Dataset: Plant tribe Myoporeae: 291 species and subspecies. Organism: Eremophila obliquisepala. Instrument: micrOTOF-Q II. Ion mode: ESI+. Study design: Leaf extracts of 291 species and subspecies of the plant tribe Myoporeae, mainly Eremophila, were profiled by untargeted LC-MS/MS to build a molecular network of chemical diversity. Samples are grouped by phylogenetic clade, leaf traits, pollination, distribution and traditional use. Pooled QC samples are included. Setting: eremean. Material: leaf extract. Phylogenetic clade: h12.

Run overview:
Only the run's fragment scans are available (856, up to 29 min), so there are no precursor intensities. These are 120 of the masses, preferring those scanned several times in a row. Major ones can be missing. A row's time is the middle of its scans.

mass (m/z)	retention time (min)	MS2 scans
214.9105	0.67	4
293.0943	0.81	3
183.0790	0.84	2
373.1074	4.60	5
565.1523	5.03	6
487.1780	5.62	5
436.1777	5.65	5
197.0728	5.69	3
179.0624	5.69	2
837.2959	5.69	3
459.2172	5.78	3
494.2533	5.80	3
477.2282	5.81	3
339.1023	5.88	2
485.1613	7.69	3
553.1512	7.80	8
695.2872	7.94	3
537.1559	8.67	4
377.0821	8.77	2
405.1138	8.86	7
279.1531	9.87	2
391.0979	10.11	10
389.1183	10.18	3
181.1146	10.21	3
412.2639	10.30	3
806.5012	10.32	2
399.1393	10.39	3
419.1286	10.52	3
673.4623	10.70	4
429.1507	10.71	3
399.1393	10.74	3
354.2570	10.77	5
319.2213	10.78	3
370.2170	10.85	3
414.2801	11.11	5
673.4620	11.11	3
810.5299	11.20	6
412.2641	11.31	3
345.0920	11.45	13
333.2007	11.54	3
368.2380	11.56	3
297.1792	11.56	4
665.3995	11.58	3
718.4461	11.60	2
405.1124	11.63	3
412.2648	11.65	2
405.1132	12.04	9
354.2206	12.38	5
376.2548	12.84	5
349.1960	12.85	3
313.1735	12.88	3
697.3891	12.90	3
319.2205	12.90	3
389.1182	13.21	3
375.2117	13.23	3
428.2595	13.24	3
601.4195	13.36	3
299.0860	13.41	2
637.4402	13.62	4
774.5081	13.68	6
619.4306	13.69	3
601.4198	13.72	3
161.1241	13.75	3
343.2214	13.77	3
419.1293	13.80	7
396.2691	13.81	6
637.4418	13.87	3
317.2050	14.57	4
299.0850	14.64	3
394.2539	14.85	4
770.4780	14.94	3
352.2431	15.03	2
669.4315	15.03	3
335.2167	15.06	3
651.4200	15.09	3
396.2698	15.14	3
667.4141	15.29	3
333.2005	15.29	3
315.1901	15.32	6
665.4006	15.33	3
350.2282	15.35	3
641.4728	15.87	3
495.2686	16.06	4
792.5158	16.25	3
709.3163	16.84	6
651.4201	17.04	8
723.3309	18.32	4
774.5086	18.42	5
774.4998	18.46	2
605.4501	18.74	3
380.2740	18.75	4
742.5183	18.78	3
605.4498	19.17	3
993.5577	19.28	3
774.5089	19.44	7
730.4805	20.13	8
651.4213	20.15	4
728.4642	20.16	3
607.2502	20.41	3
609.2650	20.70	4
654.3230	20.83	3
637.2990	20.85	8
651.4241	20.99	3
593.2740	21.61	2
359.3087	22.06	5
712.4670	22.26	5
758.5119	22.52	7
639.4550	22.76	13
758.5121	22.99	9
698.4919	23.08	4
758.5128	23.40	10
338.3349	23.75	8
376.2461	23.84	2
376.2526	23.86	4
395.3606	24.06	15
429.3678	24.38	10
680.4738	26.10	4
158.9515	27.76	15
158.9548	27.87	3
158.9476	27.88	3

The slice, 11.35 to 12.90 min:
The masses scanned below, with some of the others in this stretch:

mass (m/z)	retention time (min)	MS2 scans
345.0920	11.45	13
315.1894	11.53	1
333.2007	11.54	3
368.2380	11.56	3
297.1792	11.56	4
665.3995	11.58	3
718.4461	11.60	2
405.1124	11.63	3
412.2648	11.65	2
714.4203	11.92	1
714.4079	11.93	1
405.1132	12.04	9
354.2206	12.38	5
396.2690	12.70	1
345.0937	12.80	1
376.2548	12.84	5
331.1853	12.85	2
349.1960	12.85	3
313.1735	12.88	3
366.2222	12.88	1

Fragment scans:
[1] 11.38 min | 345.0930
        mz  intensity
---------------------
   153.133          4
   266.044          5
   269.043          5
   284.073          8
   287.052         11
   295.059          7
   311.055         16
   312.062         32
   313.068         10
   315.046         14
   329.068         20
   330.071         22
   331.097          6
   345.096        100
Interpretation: Ion formula probably C18H17O7+. (p = 0.80).
Assigned peaks:
  345.096 C18H17O7+ precursor
  329.068 C17H13O7+ (CH4 lost)
  315.046 C16H11O7+ (C2H6 lost)
  311.055 C17H11O6+
  295.059 C17H11O5+
  287.052 C15H11O6+ (C3H6O lost)
  269.043 C15H9O5+ (C3H8O2 lost)

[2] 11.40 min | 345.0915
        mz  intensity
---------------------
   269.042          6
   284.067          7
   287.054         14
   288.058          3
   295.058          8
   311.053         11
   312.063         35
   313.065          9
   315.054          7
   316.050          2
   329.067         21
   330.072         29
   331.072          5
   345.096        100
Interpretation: Ion formula probably C18H17O7+. (p = 0.80).
Assigned peaks:
  345.096 C18H17O7+ precursor
  329.067 C17H13O7+ (CH4 lost)
  311.053 C17H11O6+
  295.058 C17H11O5+
  287.054 C15H11O6+ (C3H6O lost)
  269.042 C15H9O5+ (C3H8O2 lost)

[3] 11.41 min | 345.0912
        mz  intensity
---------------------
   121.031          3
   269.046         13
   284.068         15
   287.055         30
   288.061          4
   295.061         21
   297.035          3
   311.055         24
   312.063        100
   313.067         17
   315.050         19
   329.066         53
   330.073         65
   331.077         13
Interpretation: Ion formula probably C18H17O7+. (p = 0.80).
Assigned peaks:
  329.066 C17H13O7+ (CH4 lost)
  315.050 C16H11O7+ (C2H6 lost)
  311.055 C17H11O6+
  295.061 C17H11O5+
  287.055 C15H11O6+ (C3H6O lost)
  269.046 C15H9O5+ (C3H8O2 lost)

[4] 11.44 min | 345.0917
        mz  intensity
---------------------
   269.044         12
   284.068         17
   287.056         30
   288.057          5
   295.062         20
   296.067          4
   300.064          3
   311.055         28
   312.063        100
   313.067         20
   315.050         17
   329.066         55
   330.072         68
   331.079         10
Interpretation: Ion formula probably C18H17O7+. (p = 0.80).
Assigned peaks:
  331.079 C17H15O7+ (CH2 lost)
  329.066 C17H13O7+ (CH4 lost)
  315.050 C16H11O7+ (C2H6 lost)
  311.055 C17H11O6+
  295.062 C17H11O5+
  287.056 C15H11O6+ (C3H6O lost)
  269.044 C15H9O5+ (C3H8O2 lost)

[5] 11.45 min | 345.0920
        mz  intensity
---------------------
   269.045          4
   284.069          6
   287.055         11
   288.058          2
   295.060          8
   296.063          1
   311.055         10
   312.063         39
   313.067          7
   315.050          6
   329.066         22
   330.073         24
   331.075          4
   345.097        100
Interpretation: Ion formula probably C18H17O7+. (p = 0.80).
Assigned peaks:
  345.097 C18H17O7+ precursor
  329.066 C17H13O7+ (CH4 lost)
  315.050 C16H11O7+ (C2H6 lost)
  311.055 C17H11O6+
  295.060 C17H11O5+
  287.055 C15H11O6+ (C3H6O lost)
  269.045 C15H9O5+ (C3H8O2 lost)

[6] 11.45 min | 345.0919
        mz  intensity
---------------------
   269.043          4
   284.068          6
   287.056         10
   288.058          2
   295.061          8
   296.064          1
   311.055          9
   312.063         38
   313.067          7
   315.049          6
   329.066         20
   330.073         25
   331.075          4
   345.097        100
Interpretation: Ion formula probably C18H17O7+. (p = 0.80).
Assigned peaks:
  345.097 C18H17O7+ precursor
  329.066 C17H13O7+ (CH4 lost)
  315.049 C16H11O7+ (C2H6 lost)
  311.055 C17H11O6+
  295.061 C17H11O5+
  287.056 C15H11O6+ (C3H6O lost)
  269.043 C15H9O5+ (C3H8O2 lost)

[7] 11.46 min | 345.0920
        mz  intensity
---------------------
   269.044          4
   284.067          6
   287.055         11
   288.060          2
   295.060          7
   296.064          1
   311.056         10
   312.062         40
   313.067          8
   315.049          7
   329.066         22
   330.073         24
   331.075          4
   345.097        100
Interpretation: Ion formula probably C18H17O7+. (p = 0.80).
Assigned peaks:
  345.097 C18H17O7+ precursor
  329.066 C17H13O7+ (CH4 lost)
  315.049 C16H11O7+ (C2H6 lost)
  311.056 C17H11O6+
  295.060 C17H11O5+
  287.055 C15H11O6+ (C3H6O lost)
  269.044 C15H9O5+ (C3H8O2 lost)

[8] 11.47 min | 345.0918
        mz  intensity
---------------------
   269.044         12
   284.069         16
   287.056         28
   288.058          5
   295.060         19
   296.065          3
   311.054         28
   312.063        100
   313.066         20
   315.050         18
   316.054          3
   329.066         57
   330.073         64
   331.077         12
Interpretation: Ion formula probably C18H17O7+. (p = 0.80).
Assigned peaks:
  329.066 C17H13O7+ (CH4 lost)
  315.050 C16H11O7+ (C2H6 lost)
  311.054 C17H11O6+
  295.060 C17H11O5+
  287.056 C15H11O6+ (C3H6O lost)
  269.044 C15H9O5+ (C3H8O2 lost)

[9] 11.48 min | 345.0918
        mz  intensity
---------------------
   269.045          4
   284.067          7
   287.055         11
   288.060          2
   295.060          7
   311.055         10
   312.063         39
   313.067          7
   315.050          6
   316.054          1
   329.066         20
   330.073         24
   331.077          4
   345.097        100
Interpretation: Ion formula probably C18H17O7+. (p = 0.80).
Assigned peaks:
  345.097 C18H17O7+ precursor
  329.066 C17H13O7+ (CH4 lost)
  315.050 C16H11O7+ (C2H6 lost)
  311.055 C17H11O6+
  295.060 C17H11O5+
  287.055 C15H11O6+ (C3H6O lost)
  269.045 C15H9O5+ (C3H8O2 lost)

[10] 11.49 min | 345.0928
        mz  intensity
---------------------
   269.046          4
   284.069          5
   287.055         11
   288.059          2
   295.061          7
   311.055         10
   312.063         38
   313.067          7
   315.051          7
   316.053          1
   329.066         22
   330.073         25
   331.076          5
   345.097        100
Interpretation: Ion formula probably C18H17O7+. (p = 0.80).
Assigned peaks:
  345.097 C18H17O7+ precursor
  329.066 C17H13O7+ (CH4 lost)
  315.051 C16H11O7+ (C2H6 lost)
  311.055 C17H11O6+
  295.061 C17H11O5+
  287.055 C15H11O6+ (C3H6O lost)
  269.046 C15H9O5+ (C3H8O2 lost)

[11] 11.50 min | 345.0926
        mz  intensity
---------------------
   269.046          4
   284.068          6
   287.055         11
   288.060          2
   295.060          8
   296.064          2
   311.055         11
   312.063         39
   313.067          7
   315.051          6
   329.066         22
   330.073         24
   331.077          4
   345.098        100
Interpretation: Ion formula probably C18H17O7+. (p = 0.80).
Assigned peaks:
  345.098 C18H17O7+ precursor
  329.066 C17H13O7+ (CH4 lost)
  315.051 C16H11O7+ (C2H6 lost)
  311.055 C17H11O6+
  295.060 C17H11O5+
  287.055 C15H11O6+ (C3H6O lost)
  269.046 C15H9O5+ (C3H8O2 lost)

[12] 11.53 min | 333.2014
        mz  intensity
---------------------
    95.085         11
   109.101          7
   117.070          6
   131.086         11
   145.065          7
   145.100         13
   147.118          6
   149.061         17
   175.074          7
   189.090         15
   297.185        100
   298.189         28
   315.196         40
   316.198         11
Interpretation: Likely metal adduct ion. (p = 0.51)

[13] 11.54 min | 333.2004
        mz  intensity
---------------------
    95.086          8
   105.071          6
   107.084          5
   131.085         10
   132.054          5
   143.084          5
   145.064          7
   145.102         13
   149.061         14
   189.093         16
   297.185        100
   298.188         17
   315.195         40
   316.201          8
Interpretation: Likely metal adduct ion. (p = 0.51)

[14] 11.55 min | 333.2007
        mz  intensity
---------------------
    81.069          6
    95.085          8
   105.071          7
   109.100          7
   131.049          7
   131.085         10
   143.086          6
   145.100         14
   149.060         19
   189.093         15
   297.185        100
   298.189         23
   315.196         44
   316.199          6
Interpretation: Likely metal adduct ion. (p = 0.51)

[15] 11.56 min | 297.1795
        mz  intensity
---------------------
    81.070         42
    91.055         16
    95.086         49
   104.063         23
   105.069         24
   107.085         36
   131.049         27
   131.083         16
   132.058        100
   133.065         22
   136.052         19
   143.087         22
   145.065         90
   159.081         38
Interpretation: Ion formula probably C20H25O2+. (p = 0.72).
Assigned peaks:
  159.081 C11H11O+ (C9H14O lost)
  145.065 C10H9O+ (C10H16O lost)
  143.087 C11H11+ (C9H14O2 lost)
  133.065 C9H9O+ (C11H16O lost)
  131.049 C9H7O+ (C11H18O lost)
  107.085 C8H11+ (C12H14O2 lost)
  105.069 C8H9+ (C12H16O2 lost)
  95.086 C7H11+
  91.055 C7H7+
  81.070 C6H9+

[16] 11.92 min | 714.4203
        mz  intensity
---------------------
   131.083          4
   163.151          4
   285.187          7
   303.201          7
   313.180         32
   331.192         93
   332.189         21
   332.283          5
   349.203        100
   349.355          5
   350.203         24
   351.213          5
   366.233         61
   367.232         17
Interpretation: Ion formula probably C40H60NO10+. (p = 0.57).
Assigned peaks:
  367.232 C17H35O8+
  332.283 C18H38NO4+
  331.192 C20H27O4+
  313.180 C20H25O3+
  285.187 C19H25O2+

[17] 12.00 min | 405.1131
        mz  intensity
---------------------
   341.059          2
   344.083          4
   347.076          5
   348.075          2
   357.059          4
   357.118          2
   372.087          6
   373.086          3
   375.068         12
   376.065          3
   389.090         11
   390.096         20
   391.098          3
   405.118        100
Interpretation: [M+H]+ of C20H20O9; a weak lead is 5,3'-Dihydroxy-3,6,7,4',5'-pentamethoxyflavone, COc1cc(-c2oc3cc(OC)c(OC)c(O)c3c(=O)c2OC)cc(O)c1OC or something close to it. (p = 0.52). Likely class: Flavonoids.
Assigned peaks:
  405.118 C20H21O9+ precursor
  389.090 C19H17O9+ (CH4 lost)
  375.068 C18H15O9+ (C2H6 lost)
  357.059 C18H13O8+
  347.076 C17H15O8+ (C3H6O lost)

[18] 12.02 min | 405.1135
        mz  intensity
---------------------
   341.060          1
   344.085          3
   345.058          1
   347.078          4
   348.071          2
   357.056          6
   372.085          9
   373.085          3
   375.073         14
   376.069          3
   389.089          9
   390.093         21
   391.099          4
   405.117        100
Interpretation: [M+H]+ of C20H20O9; a weak lead is 5,3'-Dihydroxy-3,6,7,4',5'-pentamethoxyflavone, COc1cc(-c2oc3cc(OC)c(OC)c(O)c3c(=O)c2OC)cc(O)c1OC or something close to it. (p = 0.52). Likely class: Flavonoids.
Assigned peaks:
  405.117 C20H21O9+ precursor
  391.099 C19H19O9+ (CH2 lost)
  389.089 C19H17O9+ (CH4 lost)
  375.073 C18H15O9+ (C2H6 lost)
  357.056 C18H13O8+
  347.078 C17H15O8+ (C3H6O lost)
  345.058 C17H13O8+ (C3H8O lost)

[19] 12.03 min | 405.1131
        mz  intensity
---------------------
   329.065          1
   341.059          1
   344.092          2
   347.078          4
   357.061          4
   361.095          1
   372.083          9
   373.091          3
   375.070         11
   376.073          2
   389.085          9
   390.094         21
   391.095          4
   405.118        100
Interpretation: [M+H]+ of C20H20O9; a weak lead is 5,3'-Dihydroxy-3,6,7,4',5'-pentamethoxyflavone, COc1cc(-c2oc3cc(OC)c(OC)c(O)c3c(=O)c2OC)cc(O)c1OC or something close to it. (p = 0.52). Likely class: Flavonoids.
Assigned peaks:
  405.118 C20H21O9+ precursor
  389.085 C19H17O9+ (CH4 lost)
  375.070 C18H15O9+ (C2H6 lost)
  373.091 C19H17O8+ (CH4O lost)
  361.095 C18H17O8+ (C2H4O lost)
  357.061 C18H13O8+
  347.078 C17H15O8+ (C3H6O lost)
  329.065 C17H13O7+ (C3H8O2 lost)

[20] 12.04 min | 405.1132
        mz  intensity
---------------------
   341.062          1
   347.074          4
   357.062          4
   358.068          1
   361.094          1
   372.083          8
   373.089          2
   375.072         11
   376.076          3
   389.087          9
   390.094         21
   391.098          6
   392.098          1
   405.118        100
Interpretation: [M+H]+ of C20H20O9; a weak lead is 5,3'-Dihydroxy-3,6,7,4',5'-pentamethoxyflavone, COc1cc(-c2oc3cc(OC)c(OC)c(O)c3c(=O)c2OC)cc(O)c1OC or something close to it. (p = 0.52). Likely class: Flavonoids.
Assigned peaks:
  405.118 C20H21O9+ precursor
  389.087 C19H17O9+ (CH4 lost)
  375.072 C18H15O9+ (C2H6 lost)
  361.094 C18H17O8+ (C2H4O lost)
  357.062 C18H13O8+
  347.074 C17H15O8+ (C3H6O lost)
  341.062 C18H13O7+

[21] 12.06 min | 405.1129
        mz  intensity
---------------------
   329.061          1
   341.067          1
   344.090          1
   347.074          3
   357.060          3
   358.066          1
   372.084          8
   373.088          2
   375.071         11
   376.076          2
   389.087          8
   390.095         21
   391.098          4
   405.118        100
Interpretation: [M+H]+ of C20H20O9; a weak lead is 5,3'-Dihydroxy-3,6,7,4',5'-pentamethoxyflavone, COc1cc(-c2oc3cc(OC)c(OC)c(O)c3c(=O)c2OC)cc(O)c1OC or something close to it. (p = 0.52). Likely class: Flavonoids.
Assigned peaks:
  405.118 C20H21O9+ precursor
  389.087 C19H17O9+ (CH4 lost)
  375.071 C18H15O9+ (C2H6 lost)
  357.060 C18H13O8+
  347.074 C17H15O8+ (C3H6O lost)
  341.067 C18H13O7+

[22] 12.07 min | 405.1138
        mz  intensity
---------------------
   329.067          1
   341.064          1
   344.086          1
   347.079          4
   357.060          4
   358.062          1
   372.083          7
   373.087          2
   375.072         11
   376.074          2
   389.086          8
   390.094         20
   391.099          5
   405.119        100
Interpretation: [M+H]+ of C20H20O9; a weak lead is 5,3'-Dihydroxy-3,6,7,4',5'-pentamethoxyflavone, COc1cc(-c2oc3cc(OC)c(OC)c(O)c3c(=O)c2OC)cc(O)c1OC or something close to it. (p = 0.52). Likely class: Flavonoids.
Assigned peaks:
  405.119 C20H21O9+ precursor
  389.086 C19H17O9+ (CH4 lost)
  375.072 C18H15O9+ (C2H6 lost)
  357.060 C18H13O8+
  347.079 C17H15O8+ (C3H6O lost)
  341.064 C18H13O7+
  329.067 C17H13O7+ (C3H8O2 lost)

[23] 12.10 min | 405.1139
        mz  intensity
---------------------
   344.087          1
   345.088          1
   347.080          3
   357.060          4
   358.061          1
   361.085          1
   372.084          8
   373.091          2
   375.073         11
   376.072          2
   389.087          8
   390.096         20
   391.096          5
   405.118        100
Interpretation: [M+H]+ of C20H20O9; a weak lead is 5,3'-Dihydroxy-3,6,7,4',5'-pentamethoxyflavone, COc1cc(-c2oc3cc(OC)c(OC)c(O)c3c(=O)c2OC)cc(O)c1OC or something close to it. (p = 0.52). Likely class: Flavonoids.
Assigned peaks:
  405.118 C20H21O9+ precursor
  389.087 C19H17O9+ (CH4 lost)
  375.073 C18H15O9+ (C2H6 lost)
  373.091 C19H17O8+ (CH4O lost)
  357.060 C18H13O8+

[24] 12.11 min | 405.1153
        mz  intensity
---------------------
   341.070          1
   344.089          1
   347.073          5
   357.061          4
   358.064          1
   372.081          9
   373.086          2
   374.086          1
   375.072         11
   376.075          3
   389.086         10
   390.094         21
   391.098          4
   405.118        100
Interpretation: [M+H]+ of C20H20O9; a weak lead is 5,3'-Dihydroxy-3,6,7,4',5'-pentamethoxyflavone, COc1cc(-c2oc3cc(OC)c(OC)c(O)c3c(=O)c2OC)cc(O)c1OC or something close to it. (p = 0.52). Likely class: Flavonoids.
Assigned peaks:
  405.118 C20H21O9+ precursor
  389.086 C19H17O9+ (CH4 lost)
  375.072 C18H15O9+ (C2H6 lost)
  357.061 C18H13O8+
  347.073 C17H15O8+ (C3H6O lost)

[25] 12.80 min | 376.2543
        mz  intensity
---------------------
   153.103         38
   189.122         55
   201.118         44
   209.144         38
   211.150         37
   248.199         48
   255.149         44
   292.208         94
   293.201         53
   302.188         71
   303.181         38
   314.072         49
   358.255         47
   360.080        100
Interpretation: Ion formula probably C21H34N3O3+. A better scan would help confirm this.

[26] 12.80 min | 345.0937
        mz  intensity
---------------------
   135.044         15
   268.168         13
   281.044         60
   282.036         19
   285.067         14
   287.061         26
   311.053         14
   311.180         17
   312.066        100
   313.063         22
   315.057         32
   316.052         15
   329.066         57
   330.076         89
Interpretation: [M+H]+ of C18H16O7; a weak lead is santin, COc1ccc(-c2oc3cc(O)c(OC)c(O)c3c(=O)c2OC)cc1 or something close to it. (p = 0.57). Likely class: Flavonoids.
Assigned peaks:
  329.066 C17H13O7+ (CH4 lost)
  311.053 C17H11O6+
  281.044 C16H9O5+
  135.044 C8H7O2+
Possible structures for C18H16O7 [M+H]+ (probability):
  santin, COc1ccc(-c2oc3cc(O)c(OC)c(O)c3c(=O)c2OC)cc1 (23%)
  5,7dihydroxy,3,6,3'trimethoxyflavone, COc1cccc(-c2oc3cc(O)c(OC)c(O)c3c(=O)c2OC)c1 (4%)
  other (73%)

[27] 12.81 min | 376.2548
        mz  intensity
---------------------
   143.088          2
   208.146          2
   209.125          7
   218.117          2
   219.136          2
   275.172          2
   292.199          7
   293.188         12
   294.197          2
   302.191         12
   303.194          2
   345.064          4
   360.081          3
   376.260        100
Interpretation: Ion formula probably C21H34N3O3+. A better scan would help confirm this.

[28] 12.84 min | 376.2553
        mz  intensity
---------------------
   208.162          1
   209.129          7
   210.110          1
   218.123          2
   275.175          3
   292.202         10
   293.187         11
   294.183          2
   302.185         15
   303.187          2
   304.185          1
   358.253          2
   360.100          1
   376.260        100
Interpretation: Likely CC(C)(C)C(=O)Nc1cc(NC(=O)C(C)(C)C)cc(NC(=O)C(C)(C)C)c1 (C21H33N3O3, [M+H]+). (p = 0.75).
Assigned peaks:
  376.260 C21H34N3O3+ precursor
  302.185 C17H24N3O2+ (C4H10O lost)
  292.202 C16H26N3O2+ (piece *Nc1cc(NC(=O)C(C)(C)C)cc(NC(=O)C(C)(C)C)c1)
  275.175 C16H23N2O2+ (piece *c1cc(NC(=O)C(C)(C)C)cc(NC(=O)C(C)(C)C)c1)
  210.110 C11H16NO3+ (C10H18N2 lost)
  209.129 C11H17N2O2+ (C10H17NO lost)
Possible structures for C21H33N3O3 [M+H]+ (probability):
  CC(C)(C)C(=O)Nc1cc(NC(=O)C(C)(C)C)cc(NC(=O)C(C)(C)C)c1 (75%)
  other (25%)

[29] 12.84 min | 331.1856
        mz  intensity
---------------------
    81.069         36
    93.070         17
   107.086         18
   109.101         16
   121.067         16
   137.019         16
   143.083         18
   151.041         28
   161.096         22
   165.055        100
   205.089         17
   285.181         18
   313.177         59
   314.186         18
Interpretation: Ion formula probably C20H27O4+. A better scan would help confirm this. (p = 0.55).
Assigned peaks:
  313.177 C20H25O3+ (H2O lost)
  285.181 C19H25O2+ (CH2O2 lost)
  165.055 C9H9O3+ (C11H18O lost)
  161.096 C11H13O+ (C9H14O3 lost)
  151.041 C8H7O3+ (C12H20O lost)
  109.101 C8H13+
  107.086 C8H11+
  93.070 C7H9+
  81.069 C6H9+

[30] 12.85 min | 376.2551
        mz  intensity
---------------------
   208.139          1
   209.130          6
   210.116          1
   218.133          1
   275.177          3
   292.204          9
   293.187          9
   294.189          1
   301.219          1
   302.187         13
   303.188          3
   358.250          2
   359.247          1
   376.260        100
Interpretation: Likely CC(C)(C)C(=O)Nc1cc(NC(=O)C(C)(C)C)cc(NC(=O)C(C)(C)C)c1 (C21H33N3O3, [M+H]+). (p = 0.75). Likely class: Benzene and substituted derivatives.
Assigned peaks:
  376.260 C21H34N3O3+ precursor
  358.250 C21H32N3O2+ (H2O lost)
  302.187 C17H24N3O2+ (C4H10O lost)
  301.219 C20H29O2+ (CH5N3O lost)
  275.177 C16H23N2O2+ (piece *c1cc(NC(=O)C(C)(C)C)cc(NC(=O)C(C)(C)C)c1)
  209.130 C11H17N2O2+ (C10H17NO lost)
Possible structures for C21H33N3O3 [M+H]+ (probability):
  CC(C)(C)C(=O)Nc1cc(NC(=O)C(C)(C)C)cc(NC(=O)C(C)(C)C)c1 (75%)
  other (25%)

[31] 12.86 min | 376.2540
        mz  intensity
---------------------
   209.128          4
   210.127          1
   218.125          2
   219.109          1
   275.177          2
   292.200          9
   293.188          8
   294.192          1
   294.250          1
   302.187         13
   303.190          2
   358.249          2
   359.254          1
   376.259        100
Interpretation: Likely CC(C)(C)C(=O)Nc1cc(NC(=O)C(C)(C)C)cc(NC(=O)C(C)(C)C)c1 (C21H33N3O3, [M+H]+). (p = 0.75).
Assigned peaks:
  376.259 C21H34N3O3+ precursor
  358.249 C21H32N3O2+ (H2O lost)
  302.187 C17H24N3O2+ (C4H10O lost)
  292.200 C16H26N3O2+ (piece *Nc1cc(NC(=O)C(C)(C)C)cc(NC(=O)C(C)(C)C)c1)
  275.177 C16H23N2O2+ (piece *c1cc(NC(=O)C(C)(C)C)cc(NC(=O)C(C)(C)C)c1)
  209.128 C11H17N2O2+ (C10H17NO lost)
Possible structures for C21H33N3O3 [M+H]+ (probability):
  CC(C)(C)C(=O)Nc1cc(NC(=O)C(C)(C)C)cc(NC(=O)C(C)(C)C)c1 (75%)
  other (25%)

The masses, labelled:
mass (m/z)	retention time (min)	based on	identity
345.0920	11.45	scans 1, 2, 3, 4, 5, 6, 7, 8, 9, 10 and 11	tentatively C18H17O7+
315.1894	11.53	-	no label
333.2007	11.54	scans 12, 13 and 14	probably a metal adduct ion
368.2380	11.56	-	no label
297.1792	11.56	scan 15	tentatively C20H25O2+
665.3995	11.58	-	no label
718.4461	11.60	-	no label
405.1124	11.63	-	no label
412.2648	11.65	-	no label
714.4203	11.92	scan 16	tentatively C40H60NO10+
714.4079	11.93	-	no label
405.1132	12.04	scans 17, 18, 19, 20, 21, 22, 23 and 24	tentatively 5,3'-Dihydroxy-3,6,7,4',5'-pentamethoxyflavone or an isomer, C20H20O9 [M+H]+
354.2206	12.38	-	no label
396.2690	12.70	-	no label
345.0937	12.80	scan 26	tentatively santin or an isomer, C18H16O7 [M+H]+
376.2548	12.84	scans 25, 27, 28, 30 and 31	likely CC(C)(C)C(=O)Nc1cc(NC(=O)C(C)(C)C)cc(NC(=O)C(C)(C)C)c1, C21H33N3O3 [M+H]+, usually a lab contaminant
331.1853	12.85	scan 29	tentatively C20H27O4+
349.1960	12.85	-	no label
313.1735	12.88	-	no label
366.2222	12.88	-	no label